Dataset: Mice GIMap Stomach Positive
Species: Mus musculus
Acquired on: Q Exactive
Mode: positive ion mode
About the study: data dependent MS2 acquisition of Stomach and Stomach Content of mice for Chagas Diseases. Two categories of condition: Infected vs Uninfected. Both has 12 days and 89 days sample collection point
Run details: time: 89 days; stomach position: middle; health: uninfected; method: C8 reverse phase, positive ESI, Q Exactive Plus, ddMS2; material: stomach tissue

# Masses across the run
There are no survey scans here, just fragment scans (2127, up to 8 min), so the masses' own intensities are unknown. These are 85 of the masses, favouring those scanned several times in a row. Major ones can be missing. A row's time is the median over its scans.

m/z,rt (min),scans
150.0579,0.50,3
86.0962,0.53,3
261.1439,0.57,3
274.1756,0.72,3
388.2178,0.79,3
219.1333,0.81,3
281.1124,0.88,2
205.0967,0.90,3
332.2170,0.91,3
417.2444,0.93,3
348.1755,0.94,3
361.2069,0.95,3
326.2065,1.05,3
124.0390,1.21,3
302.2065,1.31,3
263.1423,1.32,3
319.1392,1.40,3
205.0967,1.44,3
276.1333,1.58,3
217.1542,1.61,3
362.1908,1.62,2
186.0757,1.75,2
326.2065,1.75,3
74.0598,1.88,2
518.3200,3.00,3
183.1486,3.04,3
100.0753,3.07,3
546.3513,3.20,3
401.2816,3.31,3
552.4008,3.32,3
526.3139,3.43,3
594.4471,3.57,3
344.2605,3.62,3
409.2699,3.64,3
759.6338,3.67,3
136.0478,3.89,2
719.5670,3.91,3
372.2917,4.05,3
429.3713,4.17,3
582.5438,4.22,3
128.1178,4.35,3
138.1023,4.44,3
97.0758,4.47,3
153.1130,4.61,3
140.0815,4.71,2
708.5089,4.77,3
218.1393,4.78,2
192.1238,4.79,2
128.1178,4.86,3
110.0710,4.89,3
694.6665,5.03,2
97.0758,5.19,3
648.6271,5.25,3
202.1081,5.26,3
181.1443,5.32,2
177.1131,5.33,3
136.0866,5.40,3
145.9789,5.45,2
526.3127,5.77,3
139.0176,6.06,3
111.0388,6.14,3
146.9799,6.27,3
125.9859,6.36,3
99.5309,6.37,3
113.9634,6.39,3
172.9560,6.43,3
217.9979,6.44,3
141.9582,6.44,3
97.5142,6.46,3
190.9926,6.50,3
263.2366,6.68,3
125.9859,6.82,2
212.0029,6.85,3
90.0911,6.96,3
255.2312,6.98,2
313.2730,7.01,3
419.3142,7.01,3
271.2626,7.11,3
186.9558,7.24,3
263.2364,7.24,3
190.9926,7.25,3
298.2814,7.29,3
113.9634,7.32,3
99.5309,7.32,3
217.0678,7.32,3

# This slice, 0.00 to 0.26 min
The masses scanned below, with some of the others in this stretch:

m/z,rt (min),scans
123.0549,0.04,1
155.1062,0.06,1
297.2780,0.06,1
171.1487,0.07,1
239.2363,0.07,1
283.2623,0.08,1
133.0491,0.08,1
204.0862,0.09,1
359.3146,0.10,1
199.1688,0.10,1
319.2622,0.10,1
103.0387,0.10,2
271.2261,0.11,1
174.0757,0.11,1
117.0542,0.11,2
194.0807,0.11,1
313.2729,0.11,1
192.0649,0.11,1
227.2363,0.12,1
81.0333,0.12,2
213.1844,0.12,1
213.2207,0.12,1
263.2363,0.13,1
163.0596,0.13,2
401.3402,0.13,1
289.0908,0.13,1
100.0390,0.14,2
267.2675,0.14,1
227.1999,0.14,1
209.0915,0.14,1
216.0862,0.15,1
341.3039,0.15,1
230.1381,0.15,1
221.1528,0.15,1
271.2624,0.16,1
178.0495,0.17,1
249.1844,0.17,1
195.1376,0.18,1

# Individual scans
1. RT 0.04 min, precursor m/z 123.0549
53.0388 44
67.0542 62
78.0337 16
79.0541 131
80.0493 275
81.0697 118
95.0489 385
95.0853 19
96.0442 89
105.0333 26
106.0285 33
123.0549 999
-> The ion is C6H7N2O+.

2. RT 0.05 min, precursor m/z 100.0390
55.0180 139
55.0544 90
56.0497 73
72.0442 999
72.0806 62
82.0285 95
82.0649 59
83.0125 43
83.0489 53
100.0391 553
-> [M+H]+ of C4H5NO2; best candidate, uncertain: Succinimide, O=C1CCC(=O)N1.
Possible structures for C4H5NO2 [M+H]+ (probability):
  0.56 Succinimide, O=C1CCC(=O)N1
  0.12 5-iminooxolan-2-one, N=C1CCC(=O)O1
  0.32 other

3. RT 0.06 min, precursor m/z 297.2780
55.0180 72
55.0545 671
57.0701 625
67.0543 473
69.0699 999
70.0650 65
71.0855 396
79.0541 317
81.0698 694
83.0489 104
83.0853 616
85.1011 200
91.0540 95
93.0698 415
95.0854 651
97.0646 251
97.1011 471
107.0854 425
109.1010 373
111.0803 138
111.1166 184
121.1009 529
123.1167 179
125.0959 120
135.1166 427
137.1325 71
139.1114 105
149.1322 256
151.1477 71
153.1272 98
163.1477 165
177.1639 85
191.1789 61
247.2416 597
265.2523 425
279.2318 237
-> Tentatively the lipid FA 18:1 methyl ester (C19H36O2, [M+H]+).

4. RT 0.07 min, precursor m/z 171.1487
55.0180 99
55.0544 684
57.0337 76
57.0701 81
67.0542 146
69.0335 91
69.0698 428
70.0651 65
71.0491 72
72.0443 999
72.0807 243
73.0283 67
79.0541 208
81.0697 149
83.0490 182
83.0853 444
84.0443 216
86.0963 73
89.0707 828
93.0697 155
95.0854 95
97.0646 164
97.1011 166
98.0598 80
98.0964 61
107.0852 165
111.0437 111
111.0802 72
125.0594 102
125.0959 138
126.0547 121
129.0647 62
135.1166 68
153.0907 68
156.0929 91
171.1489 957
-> [M+H]+ of C9H18N2O; best candidate, uncertain: 3-Cyclohexyl-1,1-dimethylurea, CN(C)C(=O)NC1CCCCC1. A better scan would help confirm this.
Possible structures for C9H18N2O [M+H]+ (probability):
  0.51 3-Cyclohexyl-1,1-dimethylurea, CN(C)C(=O)NC1CCCCC1
  0.49 other

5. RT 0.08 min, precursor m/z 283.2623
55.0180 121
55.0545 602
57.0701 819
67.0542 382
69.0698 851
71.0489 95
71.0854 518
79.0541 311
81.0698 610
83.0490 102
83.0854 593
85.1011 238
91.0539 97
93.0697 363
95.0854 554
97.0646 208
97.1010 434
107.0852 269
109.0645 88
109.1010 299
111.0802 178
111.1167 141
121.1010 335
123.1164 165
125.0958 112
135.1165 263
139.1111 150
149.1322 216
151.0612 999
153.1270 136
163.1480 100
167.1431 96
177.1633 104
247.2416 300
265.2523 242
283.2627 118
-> The ion is C18H35O2+.

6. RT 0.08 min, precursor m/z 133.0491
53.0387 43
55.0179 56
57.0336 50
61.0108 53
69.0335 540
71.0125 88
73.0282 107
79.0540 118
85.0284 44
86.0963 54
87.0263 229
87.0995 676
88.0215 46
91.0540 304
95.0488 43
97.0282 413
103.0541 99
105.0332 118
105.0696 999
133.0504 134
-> Tentative composition C5H9O4+. Possibly formed in the source.

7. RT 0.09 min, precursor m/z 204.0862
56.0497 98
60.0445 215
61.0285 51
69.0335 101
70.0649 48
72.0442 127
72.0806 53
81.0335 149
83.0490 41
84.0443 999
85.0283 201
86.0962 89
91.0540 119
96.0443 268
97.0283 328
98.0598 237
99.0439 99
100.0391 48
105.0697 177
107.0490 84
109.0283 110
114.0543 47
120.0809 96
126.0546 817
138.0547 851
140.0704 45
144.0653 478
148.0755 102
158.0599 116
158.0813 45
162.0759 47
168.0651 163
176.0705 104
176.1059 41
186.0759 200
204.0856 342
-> Likely N-acetylglucosamine, CC(=O)NC1C(O)OC(CO)C(O)C1O or a close isomer (C8H15NO6, [M+H-H2O]+). Likely class: Organooxygen compounds.
Possible structures (probability):
  0.27 N-acetylglucosamine, CC(=O)NC1C(O)OC(CO)C(O)C1O as [M+H-H2O]+
  0.12 N-Acetyl-D-Mannosamine, CC(=O)NC(C=O)C(O)C(O)C(O)CO as [M+H-H2O]+
  0.10 CC(=O)NC1C2OCC(O2)C(O)C1O as [M+H]+
  0.04 CC(=O)NC1C(O)C(O)OC(CO)C1O as [M+H-H2O]+
  0.47 other

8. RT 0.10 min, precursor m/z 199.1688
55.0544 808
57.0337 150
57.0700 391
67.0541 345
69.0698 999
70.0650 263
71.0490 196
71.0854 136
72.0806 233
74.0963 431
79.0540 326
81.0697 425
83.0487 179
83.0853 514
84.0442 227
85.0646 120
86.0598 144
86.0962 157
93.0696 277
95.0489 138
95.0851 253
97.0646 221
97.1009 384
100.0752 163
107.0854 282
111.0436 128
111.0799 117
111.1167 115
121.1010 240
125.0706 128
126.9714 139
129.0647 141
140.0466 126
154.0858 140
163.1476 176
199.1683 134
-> Mass differences fit 2 H2O to 163.1476. By mass alone: 83.0853 C6H11+, 81.0697 C6H9+, 69.0698 C5H9+, 57.0700 C4H9+, 55.0544 C4H7+.

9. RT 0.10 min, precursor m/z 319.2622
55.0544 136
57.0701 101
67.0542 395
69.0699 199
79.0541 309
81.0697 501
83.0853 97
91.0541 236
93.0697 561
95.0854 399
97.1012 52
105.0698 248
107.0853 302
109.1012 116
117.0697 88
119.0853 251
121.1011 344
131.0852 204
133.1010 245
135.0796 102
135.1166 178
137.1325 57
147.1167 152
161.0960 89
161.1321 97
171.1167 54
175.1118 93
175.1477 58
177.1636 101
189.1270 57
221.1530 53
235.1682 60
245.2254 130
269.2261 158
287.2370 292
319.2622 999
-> Tentatively the lipid FA 20:3;O methyl ester (C21H36O3, [M+H-H2O]+).

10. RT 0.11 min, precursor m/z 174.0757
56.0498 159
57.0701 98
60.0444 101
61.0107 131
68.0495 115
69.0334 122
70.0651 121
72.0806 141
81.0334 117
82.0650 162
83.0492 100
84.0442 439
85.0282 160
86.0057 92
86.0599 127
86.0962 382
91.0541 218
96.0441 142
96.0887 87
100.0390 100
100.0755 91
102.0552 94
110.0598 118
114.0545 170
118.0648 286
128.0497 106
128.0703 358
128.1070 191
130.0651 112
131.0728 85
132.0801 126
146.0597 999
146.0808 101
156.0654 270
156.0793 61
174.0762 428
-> The ion is C7H12NO4+.

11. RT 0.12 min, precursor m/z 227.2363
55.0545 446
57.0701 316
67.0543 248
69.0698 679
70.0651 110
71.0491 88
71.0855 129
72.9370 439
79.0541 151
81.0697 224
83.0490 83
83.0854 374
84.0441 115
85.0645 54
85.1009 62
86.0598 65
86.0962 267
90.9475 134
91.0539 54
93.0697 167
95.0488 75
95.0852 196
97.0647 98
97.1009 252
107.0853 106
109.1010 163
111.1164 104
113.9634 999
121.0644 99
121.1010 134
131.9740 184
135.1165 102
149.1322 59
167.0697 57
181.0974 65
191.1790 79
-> By mass alone: 97.1009 C7H13+, 83.0854 C6H11+, 69.0698 C5H9+, 57.0701 C4H9+, 55.0545 C4H7+.

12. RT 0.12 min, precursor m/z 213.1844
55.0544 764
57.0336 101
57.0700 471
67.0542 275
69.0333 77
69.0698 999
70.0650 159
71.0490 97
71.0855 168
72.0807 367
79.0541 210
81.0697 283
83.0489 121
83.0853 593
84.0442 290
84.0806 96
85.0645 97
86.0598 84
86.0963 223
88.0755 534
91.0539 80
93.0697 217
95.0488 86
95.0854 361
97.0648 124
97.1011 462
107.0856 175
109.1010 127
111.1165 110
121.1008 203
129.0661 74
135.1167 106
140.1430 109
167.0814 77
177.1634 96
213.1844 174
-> By mass alone: 97.1011 C7H13+, 83.0853 C6H11+, 69.0698 C5H9+, 57.0700 C4H9+, 55.0544 C4H7+.

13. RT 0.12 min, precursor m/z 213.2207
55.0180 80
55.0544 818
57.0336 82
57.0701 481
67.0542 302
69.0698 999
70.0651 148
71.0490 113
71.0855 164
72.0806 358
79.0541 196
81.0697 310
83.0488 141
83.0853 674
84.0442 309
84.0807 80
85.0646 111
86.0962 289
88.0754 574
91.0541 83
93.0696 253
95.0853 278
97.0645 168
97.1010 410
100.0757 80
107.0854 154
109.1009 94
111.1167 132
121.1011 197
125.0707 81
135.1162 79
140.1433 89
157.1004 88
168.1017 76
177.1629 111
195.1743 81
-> By mass alone: 97.1010 C7H13+, 83.0853 C6H11+, 69.0698 C5H9+, 57.0701 C4H9+, 55.0544 C4H7+.

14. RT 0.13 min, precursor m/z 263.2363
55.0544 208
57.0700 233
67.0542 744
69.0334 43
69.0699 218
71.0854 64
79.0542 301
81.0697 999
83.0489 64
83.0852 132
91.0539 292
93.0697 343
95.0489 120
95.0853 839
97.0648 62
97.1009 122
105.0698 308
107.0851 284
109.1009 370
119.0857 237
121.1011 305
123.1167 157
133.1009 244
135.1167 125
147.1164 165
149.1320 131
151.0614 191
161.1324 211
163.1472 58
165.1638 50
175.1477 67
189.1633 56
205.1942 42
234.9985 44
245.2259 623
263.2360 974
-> The ion is C18H31O+. Likely class: Fatty Acyls.

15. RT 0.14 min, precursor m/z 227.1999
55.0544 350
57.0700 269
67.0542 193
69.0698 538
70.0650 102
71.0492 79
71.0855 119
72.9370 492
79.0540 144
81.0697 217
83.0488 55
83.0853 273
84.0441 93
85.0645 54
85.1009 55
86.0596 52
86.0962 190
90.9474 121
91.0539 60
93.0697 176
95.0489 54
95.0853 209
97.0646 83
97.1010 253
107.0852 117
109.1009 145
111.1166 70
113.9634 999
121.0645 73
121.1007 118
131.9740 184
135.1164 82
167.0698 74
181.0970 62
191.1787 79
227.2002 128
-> By mass alone: 97.1010 C7H13+, 83.0853 C6H11+, 69.0698 C5H9+, 57.0700 C4H9+, 55.0544 C4H7+.

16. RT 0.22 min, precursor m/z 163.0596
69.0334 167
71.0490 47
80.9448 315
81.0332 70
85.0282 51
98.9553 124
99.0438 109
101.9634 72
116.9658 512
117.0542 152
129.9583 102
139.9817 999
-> The ion is C6H11O5+. Much of the strong signal is not assigned to this ion.

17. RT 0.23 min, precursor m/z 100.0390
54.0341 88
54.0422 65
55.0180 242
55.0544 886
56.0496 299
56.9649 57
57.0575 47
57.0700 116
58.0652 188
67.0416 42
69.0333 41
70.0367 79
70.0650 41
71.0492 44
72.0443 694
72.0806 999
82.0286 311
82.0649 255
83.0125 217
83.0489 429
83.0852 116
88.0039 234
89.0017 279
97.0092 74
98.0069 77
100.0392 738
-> C4H6NO2+; most likely C4H5NO2 as [M+H]+. No structure assigned.

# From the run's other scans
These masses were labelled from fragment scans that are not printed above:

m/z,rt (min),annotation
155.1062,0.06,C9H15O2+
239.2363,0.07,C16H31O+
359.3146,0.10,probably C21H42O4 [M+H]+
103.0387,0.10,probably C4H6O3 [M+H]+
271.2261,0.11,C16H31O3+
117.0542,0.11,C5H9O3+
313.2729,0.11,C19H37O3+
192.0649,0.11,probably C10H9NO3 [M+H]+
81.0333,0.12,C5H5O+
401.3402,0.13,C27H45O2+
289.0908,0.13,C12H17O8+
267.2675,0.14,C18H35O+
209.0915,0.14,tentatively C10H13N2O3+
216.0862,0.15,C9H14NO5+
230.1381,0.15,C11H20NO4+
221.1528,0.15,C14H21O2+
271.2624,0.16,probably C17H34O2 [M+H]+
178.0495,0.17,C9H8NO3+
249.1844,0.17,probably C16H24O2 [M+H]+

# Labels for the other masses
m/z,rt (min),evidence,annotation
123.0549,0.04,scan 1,probably C6H7N2O+
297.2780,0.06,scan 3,"tentatively FA 18:1 methyl ester, C19H36O2 [M+H]+"
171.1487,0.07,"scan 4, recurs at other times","tentatively 3-Cyclohexyl-1,1-dimethylurea, C9H18N2O [M+H]+ (perhaps background, or a peak's tail)"
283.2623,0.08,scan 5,C18H35O2+
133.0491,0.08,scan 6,tentatively C5H9O4+
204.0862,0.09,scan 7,"likely N-acetylglucosamine or an isomer, C8H15NO6 [M+H-H2O]+"
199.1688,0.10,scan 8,no label
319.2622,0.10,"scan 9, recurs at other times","tentatively FA 20:3;O methyl ester, C21H36O3 [M+H-H2O]+ (perhaps background, or a peak's tail)"
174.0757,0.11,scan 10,C7H12NO4+
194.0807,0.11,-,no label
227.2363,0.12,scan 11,no label
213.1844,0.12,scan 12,no label
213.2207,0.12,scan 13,no label
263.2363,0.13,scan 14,C18H31O+
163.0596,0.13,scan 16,probably C6H11O5+ (the spectrum may be mixed)
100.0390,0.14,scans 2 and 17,"tentatively Succinimide, C4H5NO2 [M+H]+"
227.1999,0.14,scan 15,no label
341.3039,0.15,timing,probably [M+H-H2O]+ of the molecule that gives 359.3146 (C21H42O4)
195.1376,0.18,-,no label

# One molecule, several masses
- At 0.10 min, 2 masses probably come from one molecule, C21H42O4: 359.3146 [M+H]+ and 341.3039 [M+H-H2O]+.